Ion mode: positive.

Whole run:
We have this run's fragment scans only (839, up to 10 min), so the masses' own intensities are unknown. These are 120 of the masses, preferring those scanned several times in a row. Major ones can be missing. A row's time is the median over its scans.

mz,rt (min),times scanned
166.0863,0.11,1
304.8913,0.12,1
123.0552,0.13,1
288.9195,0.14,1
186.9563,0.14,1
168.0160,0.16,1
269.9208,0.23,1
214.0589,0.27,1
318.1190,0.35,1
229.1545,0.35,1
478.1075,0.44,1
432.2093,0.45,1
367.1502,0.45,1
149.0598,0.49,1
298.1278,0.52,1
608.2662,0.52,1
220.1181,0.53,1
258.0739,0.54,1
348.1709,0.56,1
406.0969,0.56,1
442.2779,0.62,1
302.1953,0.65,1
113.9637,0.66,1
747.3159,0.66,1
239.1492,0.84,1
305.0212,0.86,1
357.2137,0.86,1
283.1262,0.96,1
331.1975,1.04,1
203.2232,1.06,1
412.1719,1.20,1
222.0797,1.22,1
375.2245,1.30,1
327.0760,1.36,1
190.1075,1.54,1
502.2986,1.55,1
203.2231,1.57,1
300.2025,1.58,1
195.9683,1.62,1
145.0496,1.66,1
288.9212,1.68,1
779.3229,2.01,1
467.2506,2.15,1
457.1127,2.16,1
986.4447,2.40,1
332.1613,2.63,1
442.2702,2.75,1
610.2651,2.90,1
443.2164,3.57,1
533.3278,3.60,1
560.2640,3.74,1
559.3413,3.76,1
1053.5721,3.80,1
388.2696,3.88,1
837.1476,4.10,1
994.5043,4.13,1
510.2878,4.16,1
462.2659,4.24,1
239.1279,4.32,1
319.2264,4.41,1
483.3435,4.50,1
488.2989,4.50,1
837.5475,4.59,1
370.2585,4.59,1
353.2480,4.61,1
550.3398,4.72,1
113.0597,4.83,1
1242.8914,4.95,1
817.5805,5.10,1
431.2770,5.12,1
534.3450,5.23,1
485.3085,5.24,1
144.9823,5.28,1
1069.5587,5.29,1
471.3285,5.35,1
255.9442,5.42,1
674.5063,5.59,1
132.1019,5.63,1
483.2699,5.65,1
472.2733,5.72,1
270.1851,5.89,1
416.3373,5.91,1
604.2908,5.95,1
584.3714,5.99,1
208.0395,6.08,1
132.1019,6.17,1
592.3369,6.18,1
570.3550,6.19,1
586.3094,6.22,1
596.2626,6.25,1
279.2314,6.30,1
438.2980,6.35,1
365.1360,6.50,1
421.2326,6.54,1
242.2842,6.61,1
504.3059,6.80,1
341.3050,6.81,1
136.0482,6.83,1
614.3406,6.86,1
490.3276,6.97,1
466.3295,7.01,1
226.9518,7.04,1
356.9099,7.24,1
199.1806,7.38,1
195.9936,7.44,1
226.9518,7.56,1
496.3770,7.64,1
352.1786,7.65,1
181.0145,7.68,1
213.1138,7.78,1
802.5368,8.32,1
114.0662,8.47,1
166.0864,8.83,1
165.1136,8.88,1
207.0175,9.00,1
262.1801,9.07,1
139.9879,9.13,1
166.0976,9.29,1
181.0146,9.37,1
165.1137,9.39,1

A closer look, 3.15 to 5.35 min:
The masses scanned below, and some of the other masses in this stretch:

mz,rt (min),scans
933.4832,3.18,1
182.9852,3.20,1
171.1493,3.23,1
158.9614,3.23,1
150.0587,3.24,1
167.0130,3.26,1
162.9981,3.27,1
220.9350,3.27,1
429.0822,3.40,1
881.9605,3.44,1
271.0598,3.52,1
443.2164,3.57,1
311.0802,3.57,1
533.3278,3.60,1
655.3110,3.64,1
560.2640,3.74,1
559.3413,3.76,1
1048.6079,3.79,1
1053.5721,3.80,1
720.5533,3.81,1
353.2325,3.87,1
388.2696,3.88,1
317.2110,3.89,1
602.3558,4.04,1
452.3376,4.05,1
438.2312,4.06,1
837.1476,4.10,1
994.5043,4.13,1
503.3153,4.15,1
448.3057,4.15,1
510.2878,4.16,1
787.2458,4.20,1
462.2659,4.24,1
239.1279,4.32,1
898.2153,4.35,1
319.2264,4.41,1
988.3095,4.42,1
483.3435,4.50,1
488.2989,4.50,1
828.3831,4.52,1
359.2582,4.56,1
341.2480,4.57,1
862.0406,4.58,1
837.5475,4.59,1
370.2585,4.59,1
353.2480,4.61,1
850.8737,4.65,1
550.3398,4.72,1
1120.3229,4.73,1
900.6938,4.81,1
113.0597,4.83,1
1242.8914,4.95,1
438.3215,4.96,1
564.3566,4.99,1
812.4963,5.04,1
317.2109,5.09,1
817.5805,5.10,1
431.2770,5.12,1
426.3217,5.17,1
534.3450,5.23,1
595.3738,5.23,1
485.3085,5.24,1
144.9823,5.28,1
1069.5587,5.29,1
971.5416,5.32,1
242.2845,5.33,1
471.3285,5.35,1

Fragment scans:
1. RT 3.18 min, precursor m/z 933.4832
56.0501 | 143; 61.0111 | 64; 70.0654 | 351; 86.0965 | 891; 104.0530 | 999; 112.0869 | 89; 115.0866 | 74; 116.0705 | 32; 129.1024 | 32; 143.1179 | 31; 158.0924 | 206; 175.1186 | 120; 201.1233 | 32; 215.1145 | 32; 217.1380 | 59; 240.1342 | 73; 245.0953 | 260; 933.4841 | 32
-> By mass alone: 158.0924 C6H12N3O2+, 115.0866 C5H11N2O+, 112.0869 C5H10N3+, 86.0965 C5H12N+, 70.0654 C4H8N+, 56.0501 C3H6N+. Formula: undetermined. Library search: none.

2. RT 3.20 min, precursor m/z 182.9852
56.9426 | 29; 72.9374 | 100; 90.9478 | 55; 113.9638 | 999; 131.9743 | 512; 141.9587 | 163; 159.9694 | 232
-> Likely inorganic or metal-containing ion. (p = 0.80)

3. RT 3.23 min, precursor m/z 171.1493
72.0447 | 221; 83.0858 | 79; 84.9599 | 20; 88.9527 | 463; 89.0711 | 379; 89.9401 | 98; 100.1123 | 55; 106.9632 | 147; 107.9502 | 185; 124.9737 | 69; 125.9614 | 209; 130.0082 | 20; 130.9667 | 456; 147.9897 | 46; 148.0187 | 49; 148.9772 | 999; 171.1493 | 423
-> Best ion formula, uncertain: C9H19N2O+. Some main peaks are unassigned, so the spectrum may be mixed.

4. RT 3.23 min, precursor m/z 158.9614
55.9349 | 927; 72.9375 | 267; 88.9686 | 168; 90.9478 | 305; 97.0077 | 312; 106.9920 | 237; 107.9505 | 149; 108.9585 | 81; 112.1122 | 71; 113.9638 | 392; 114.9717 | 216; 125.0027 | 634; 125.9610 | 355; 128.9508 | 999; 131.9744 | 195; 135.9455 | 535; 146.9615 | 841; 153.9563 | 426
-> Likely salt cluster ion. (p = 0.80)

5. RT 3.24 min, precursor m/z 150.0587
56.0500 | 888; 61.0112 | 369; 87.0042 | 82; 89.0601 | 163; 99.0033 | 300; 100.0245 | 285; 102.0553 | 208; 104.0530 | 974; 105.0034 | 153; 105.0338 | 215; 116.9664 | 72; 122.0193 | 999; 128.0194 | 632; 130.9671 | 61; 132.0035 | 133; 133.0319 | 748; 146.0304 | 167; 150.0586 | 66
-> Ion formula C5H12NO2S+; adduct and structure open. (p = 1.00). Class: Carboxylic acids and derivatives.
Assigned peaks: 56.0500: C3H6N+ | 61.0112: C2H5S+ | 89.0601: C4H9O2+ | 102.0553: C4H8NO2+ | 104.0530: C4H10NS+ | 133.0319: C5H9O2S+ | 150.0586: C5H12NO2S+ precursor

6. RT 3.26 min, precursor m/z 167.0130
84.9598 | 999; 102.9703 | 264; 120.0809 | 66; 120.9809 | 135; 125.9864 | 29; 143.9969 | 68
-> Likely inorganic or metal-containing ion. (p = 0.80)

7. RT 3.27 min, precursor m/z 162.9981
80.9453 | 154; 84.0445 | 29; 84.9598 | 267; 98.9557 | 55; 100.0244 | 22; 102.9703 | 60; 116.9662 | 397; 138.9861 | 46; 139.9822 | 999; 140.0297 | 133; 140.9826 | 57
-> Likely inorganic or metal-containing ion. This scan alone may not settle the call. (p = 0.78)

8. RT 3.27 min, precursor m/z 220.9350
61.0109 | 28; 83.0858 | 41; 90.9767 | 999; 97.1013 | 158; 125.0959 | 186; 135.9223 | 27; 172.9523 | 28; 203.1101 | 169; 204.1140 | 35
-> Formula: undetermined. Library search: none.

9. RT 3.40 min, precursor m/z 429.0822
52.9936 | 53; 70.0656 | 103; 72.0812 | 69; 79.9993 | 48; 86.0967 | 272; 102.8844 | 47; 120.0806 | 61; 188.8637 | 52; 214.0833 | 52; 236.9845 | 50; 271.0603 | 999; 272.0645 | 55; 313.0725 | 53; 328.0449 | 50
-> By mass alone: 120.0806 C8H10N+, 86.0967 C5H12N+, 72.0812 C4H10N+, 70.0656 C4H8N+. Ranked ion formulas (unconfirmed): C18H19N2NaO7P+ 0.11. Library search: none.

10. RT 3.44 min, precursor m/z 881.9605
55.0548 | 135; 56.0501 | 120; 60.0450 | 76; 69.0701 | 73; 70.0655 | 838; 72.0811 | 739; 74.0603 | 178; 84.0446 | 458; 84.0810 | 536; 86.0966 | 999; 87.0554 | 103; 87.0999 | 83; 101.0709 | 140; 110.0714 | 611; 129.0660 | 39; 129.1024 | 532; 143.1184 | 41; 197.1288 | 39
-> By mass alone: 129.1024 C6H13N2O+, 110.0714 C5H8N3+, 101.0709 C4H9N2O+, 87.0554 C3H7N2O+, 86.0966 C5H12N+, 84.0810 C5H10N+, 84.0446 C4H6NO+, 74.0603 C3H8NO+, 72.0811 C4H10N+, 70.0655 C4H8N+, 69.0701 C5H9+, 60.0450 C2H6NO+, 55.0548 C4H7+. Formula: undetermined. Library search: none.

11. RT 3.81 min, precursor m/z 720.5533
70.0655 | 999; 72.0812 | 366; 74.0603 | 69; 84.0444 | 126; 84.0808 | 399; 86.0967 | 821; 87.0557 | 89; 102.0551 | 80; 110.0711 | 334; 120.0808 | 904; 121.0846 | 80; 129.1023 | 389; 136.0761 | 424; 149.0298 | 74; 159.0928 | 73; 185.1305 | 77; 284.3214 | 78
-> By mass alone: 136.0761 C8H10NO+, 129.1023 C6H13N2O+, 120.0808 C8H10N+, 110.0711 C5H8N3+, 102.0551 C4H8NO2+, 87.0557 C3H7N2O+, 86.0967 C5H12N+, 84.0808 C5H10N+, 84.0444 C4H6NO+, 74.0603 C3H8NO+, 72.0812 C4H10N+, 70.0655 C4H8N+. Formula: undetermined. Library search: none.

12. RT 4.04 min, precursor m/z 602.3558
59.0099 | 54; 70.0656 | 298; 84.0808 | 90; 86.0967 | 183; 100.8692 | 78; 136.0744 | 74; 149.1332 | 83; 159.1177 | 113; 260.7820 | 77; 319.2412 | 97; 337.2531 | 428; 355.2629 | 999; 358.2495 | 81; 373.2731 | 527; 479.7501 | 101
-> Ion formula C30H52NO11+; adduct and structure open.

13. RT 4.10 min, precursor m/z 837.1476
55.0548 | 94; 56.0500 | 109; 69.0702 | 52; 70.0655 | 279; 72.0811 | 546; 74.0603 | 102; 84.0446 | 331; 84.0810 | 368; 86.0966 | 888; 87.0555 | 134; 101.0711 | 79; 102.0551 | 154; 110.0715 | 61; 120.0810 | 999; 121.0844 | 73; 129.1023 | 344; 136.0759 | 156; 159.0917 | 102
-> By mass alone: 159.0917 C10H11N2+, 136.0759 C8H10NO+, 129.1023 C6H13N2O+, 120.0810 C8H10N+, 110.0715 C5H8N3+, 102.0551 C4H8NO2+, 101.0711 C4H9N2O+, 87.0555 C3H7N2O+, 86.0966 C5H12N+, 84.0810 C5H10N+, 84.0446 C4H6NO+, 74.0603 C3H8NO+, 72.0811 C4H10N+, 70.0655 C4H8N+, 69.0702 C5H9+, 56.0500 C3H6N+, 55.0548 C4H7+. Formula: undetermined. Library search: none.

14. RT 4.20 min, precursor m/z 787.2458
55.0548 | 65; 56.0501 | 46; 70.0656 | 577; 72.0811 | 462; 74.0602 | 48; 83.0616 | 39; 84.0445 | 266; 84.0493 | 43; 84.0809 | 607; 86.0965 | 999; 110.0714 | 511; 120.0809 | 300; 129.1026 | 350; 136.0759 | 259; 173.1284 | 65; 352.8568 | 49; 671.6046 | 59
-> By mass alone: 173.1284 C8H17N2O2+, 136.0759 C8H10NO+, 129.1026 C6H13N2O+, 120.0809 C8H10N+, 110.0714 C5H8N3+, 86.0965 C5H12N+, 84.0809 C5H10N+, 84.0445 C4H6NO+, 72.0811 C4H10N+, 70.0656 C4H8N+, 55.0548 C4H7+. Formula: undetermined. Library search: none.

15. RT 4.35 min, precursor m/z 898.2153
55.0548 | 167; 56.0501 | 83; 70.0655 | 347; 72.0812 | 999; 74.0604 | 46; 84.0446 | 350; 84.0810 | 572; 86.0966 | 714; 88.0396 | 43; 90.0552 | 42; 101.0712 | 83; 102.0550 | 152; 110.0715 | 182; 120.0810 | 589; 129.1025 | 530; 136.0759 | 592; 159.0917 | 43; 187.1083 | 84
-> By mass alone: 136.0759 C8H10NO+, 129.1025 C6H13N2O+, 120.0810 C8H10N+, 110.0715 C5H8N3+, 102.0550 C4H8NO2+, 101.0712 C4H9N2O+, 86.0966 C5H12N+, 84.0810 C5H10N+, 84.0446 C4H6NO+, 72.0812 C4H10N+, 70.0655 C4H8N+, 56.0501 C3H6N+, 55.0548 C4H7+. Formula: undetermined. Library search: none.

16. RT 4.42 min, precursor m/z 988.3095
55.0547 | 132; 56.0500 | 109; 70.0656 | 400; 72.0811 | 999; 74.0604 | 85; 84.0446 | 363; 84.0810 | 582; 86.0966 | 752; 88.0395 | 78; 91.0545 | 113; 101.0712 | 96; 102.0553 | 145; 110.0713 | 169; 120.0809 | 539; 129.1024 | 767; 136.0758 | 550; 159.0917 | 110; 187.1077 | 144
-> By mass alone: 159.0917 C10H11N2+, 136.0758 C8H10NO+, 129.1024 C6H13N2O+, 120.0809 C8H10N+, 110.0713 C5H8N3+, 102.0553 C4H8NO2+, 101.0712 C4H9N2O+, 91.0545 C7H7+, 88.0395 C3H6NO2+, 86.0966 C5H12N+, 84.0810 C5H10N+, 84.0446 C4H6NO+, 74.0604 C3H8NO+, 72.0811 C4H10N+, 70.0656 C4H8N+, 56.0500 C3H6N+, 55.0547 C4H7+. Formula: undetermined. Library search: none.

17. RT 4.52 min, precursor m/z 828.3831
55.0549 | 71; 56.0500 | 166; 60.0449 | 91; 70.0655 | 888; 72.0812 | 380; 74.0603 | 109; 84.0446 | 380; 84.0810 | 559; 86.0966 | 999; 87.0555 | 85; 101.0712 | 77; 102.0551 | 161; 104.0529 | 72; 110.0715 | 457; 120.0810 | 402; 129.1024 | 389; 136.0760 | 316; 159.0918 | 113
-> By mass alone: 159.0918 C10H11N2+, 136.0760 C8H10NO+, 129.1024 C6H13N2O+, 120.0810 C8H10N+, 110.0715 C5H8N3+, 102.0551 C4H8NO2+, 101.0712 C4H9N2O+, 87.0555 C3H7N2O+, 86.0966 C5H12N+, 84.0810 C5H10N+, 84.0446 C4H6NO+, 74.0603 C3H8NO+, 72.0812 C4H10N+, 70.0655 C4H8N+, 60.0449 C2H6NO+, 56.0500 C3H6N+. Formula: undetermined. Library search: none.

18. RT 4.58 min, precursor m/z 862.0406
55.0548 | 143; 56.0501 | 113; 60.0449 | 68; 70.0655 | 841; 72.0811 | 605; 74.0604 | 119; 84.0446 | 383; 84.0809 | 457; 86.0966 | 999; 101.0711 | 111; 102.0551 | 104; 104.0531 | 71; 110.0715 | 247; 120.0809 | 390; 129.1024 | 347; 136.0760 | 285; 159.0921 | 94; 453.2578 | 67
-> By mass alone: 159.0921 C10H11N2+, 136.0760 C8H10NO+, 129.1024 C6H13N2O+, 120.0809 C8H10N+, 110.0715 C5H8N3+, 102.0551 C4H8NO2+, 101.0711 C4H9N2O+, 86.0966 C5H12N+, 84.0809 C5H10N+, 84.0446 C4H6NO+, 74.0604 C3H8NO+, 72.0811 C4H10N+, 70.0655 C4H8N+, 60.0449 C2H6NO+, 55.0548 C4H7+. Formula: undetermined. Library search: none.

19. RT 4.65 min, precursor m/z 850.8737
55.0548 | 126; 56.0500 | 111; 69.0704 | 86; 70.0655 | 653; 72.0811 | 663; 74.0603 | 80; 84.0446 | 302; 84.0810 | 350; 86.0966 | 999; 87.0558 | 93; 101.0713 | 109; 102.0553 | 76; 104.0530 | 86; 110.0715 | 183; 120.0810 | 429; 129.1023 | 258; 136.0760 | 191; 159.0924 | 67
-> By mass alone: 159.0924 C10H11N2+, 136.0760 C8H10NO+, 129.1023 C6H13N2O+, 120.0810 C8H10N+, 110.0715 C5H8N3+, 102.0553 C4H8NO2+, 101.0713 C4H9N2O+, 87.0558 C3H7N2O+, 86.0966 C5H12N+, 84.0810 C5H10N+, 84.0446 C4H6NO+, 74.0603 C3H8NO+, 72.0811 C4H10N+, 70.0655 C4H8N+, 69.0704 C5H9+, 56.0500 C3H6N+, 55.0548 C4H7+. Formula: undetermined. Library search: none.

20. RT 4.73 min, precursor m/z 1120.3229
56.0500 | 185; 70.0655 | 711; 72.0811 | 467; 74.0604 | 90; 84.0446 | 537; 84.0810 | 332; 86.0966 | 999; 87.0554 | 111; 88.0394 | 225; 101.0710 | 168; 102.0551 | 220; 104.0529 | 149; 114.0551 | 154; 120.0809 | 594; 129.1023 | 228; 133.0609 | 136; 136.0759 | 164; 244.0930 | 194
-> By mass alone: 136.0759 C8H10NO+, 129.1023 C6H13N2O+, 120.0809 C8H10N+, 114.0551 C5H8NO2+, 102.0551 C4H8NO2+, 101.0710 C4H9N2O+, 88.0394 C3H6NO2+, 87.0554 C3H7N2O+, 86.0966 C5H12N+, 84.0810 C5H10N+, 84.0446 C4H6NO+, 74.0604 C3H8NO+, 72.0811 C4H10N+, 70.0655 C4H8N+, 56.0500 C3H6N+. Formula: undetermined. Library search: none.

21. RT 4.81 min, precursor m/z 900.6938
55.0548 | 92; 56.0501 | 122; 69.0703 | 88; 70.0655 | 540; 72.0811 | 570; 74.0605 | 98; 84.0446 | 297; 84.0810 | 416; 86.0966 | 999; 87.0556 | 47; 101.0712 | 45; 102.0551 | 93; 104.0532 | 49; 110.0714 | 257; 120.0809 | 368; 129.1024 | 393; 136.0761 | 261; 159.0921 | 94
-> By mass alone: 159.0921 C10H11N2+, 136.0761 C8H10NO+, 129.1024 C6H13N2O+, 120.0809 C8H10N+, 110.0714 C5H8N3+, 102.0551 C4H8NO2+, 86.0966 C5H12N+, 84.0810 C5H10N+, 84.0446 C4H6NO+, 74.0605 C3H8NO+, 72.0811 C4H10N+, 70.0655 C4H8N+, 69.0703 C5H9+, 56.0501 C3H6N+, 55.0548 C4H7+. Formula: undetermined. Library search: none.

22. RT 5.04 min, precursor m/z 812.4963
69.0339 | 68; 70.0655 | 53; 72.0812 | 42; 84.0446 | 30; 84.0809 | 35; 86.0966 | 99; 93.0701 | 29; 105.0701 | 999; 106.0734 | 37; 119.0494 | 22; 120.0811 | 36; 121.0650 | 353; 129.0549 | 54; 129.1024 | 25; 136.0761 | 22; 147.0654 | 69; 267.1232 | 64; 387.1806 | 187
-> By mass alone: 147.0654 C6H11O4+, 129.0549 C6H9O3+, 121.0650 C8H9O+, 105.0701 C8H9+, 86.0966 C5H12N+, 70.0655 C4H8N+, 69.0339 C4H5O+. Formula: undetermined. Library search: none.

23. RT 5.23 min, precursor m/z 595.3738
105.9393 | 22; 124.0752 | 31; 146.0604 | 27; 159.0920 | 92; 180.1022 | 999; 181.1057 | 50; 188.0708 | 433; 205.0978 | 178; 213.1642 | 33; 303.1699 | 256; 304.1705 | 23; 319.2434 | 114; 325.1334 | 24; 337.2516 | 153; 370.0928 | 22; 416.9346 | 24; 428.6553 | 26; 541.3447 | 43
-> Likely Trp-CA, CC(CCC(=O)NC(Cc1c[nH]c2ccccc12)C(=O)O)C1CCC2C3C(O)CC4CC(O)CCC4(C)C3CC(O)C12C or a close isomer (C35H50N2O6, [M+H]+). (p = 0.74). Class: Steroids and steroid derivatives.
Assigned peaks: 159.0920: C10H11N2+ | 180.1022: C10H14NO2+ | 188.0708: C11H10NO2+ | 205.0978: C11H13N2O2+ | 303.1699: C17H23N2O3+ | 319.2434: C24H31+ | 541.3447: C35H45N2O3+
Structure candidates for C35H50N2O6 [M+H]+, most likely first: Trp-CA, CC(CCC(=O)NC(Cc1c[nH]c2ccccc12)C(=O)O)C1CCC2C3C(O)CC4CC(O)CCC4(C)C3CC(O)C12C 21% | something else 79%

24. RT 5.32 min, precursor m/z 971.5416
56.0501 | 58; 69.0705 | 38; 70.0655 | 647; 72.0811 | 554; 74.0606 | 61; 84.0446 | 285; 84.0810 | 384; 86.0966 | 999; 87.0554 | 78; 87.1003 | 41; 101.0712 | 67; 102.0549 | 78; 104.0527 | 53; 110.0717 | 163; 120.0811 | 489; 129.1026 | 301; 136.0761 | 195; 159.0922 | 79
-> Best ion formula, uncertain: C46H84N4NaO12S2+. This ion alone may not settle the call. (p = 0.66).
Assigned peaks: 56.0501: C3H6N+ | 70.0655: C4H8N+ | 72.0811: C4H10N+ | 74.0606: C3H8NO+ | 84.0446: C4H6NO+ | 84.0810: C5H10N+ | 86.0966: C5H12N+ | 87.0554: C3H7N2O+ | 101.0712: C4H9N2O+ | 102.0549: C4H8NO2+ | 104.0527: C4H10NS+ | 110.0717: C5H8N3+ | 120.0811: C8H10N+ | 129.1026: C6H13N2O+ | 136.0761: C8H10NO+ | 159.0922: C10H11N2+

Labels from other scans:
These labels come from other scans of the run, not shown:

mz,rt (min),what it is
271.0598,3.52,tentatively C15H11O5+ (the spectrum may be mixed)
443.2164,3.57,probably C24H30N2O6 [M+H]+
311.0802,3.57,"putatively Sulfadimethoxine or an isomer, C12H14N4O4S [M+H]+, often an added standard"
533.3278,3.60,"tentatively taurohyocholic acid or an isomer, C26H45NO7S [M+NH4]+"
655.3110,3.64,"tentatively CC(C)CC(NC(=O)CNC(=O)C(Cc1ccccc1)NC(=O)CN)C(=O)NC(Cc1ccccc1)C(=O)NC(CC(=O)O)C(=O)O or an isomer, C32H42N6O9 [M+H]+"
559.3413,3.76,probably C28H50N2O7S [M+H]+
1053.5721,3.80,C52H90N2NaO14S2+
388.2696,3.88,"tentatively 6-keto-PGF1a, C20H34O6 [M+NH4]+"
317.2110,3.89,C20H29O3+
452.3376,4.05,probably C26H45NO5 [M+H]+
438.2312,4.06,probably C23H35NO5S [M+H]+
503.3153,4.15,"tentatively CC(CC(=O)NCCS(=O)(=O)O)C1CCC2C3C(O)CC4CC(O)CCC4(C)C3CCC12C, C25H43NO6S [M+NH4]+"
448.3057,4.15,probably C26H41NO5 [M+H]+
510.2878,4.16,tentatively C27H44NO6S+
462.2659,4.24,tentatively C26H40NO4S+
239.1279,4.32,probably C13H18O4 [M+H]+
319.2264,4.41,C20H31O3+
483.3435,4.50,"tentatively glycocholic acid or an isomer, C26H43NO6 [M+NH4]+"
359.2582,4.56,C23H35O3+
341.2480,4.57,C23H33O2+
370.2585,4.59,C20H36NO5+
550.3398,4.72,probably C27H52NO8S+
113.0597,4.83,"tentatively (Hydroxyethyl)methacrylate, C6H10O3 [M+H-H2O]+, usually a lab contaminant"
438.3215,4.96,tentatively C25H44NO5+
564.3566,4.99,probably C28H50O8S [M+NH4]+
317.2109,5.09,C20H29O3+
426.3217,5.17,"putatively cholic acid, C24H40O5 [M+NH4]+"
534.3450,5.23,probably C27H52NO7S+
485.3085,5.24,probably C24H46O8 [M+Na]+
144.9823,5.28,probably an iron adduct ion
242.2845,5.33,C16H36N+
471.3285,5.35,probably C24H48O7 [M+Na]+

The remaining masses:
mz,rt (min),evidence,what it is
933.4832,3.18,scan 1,unlabelled
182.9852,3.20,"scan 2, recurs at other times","probably an inorganic or metal-containing ion (perhaps background, or a peak's tail)"
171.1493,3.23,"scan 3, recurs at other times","tentatively C9H19N2O+ (the spectrum may be mixed) (perhaps background, or a peak's tail)"
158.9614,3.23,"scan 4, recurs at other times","probably a salt cluster ion (perhaps background, or a peak's tail)"
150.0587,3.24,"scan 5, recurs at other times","C5H12NO2S+ (perhaps background, or a peak's tail)"
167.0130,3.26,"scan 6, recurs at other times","probably an inorganic or metal-containing ion (perhaps background, or a peak's tail)"
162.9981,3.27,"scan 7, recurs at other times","probably an inorganic or metal-containing ion (perhaps background, or a peak's tail)"
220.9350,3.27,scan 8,unlabelled
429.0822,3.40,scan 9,unlabelled
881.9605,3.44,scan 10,unlabelled
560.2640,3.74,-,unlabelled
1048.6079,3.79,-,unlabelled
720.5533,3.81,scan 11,unlabelled
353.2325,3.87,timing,probably [M+H-H2O]+ of the molecule that gives 388.2696 (tentatively 6-keto-PGF1a)
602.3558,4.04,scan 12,probably C30H52NO11+
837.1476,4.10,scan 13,unlabelled
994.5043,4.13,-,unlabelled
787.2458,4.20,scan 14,unlabelled
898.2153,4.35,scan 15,unlabelled
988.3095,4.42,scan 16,unlabelled
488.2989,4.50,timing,probably [M+Na]+ of the molecule that gives 483.3435 (tentatively glycocholic acid or an isomer)
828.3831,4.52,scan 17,unlabelled
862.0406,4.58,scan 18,unlabelled
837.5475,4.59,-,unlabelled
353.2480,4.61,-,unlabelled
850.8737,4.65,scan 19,unlabelled
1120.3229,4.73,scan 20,unlabelled
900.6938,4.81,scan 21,unlabelled
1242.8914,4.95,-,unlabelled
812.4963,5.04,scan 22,unlabelled
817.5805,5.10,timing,probably [2M+H]+ of the molecule that gives 426.3217 (putatively cholic acid)
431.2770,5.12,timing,probably [M+Na]+ of the molecule that gives 426.3217 (putatively cholic acid)
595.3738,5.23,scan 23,"likely Trp-CA or an isomer, C35H50N2O6 [M+H]+"
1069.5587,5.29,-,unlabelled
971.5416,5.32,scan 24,tentatively C46H84N4NaO12S2+

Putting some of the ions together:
- At 3.88 min, 2 masses probably come from one molecule, tentatively 6-keto-PGF1a (C20H34O6): 388.2696 [M+NH4]+ and 353.2325 [M+H-H2O]+.
- At 4.50 min, 2 masses probably come from one molecule, tentatively glycocholic acid or an isomer (C26H43NO6): 483.3435 [M+NH4]+ and 488.2989 [M+Na]+.
- At 5.17 min, 3 masses probably come from one molecule, putatively cholic acid (C24H40O5): 426.3217 [M+NH4]+, 431.2770 [M+Na]+ and 817.5805 [2M+H]+.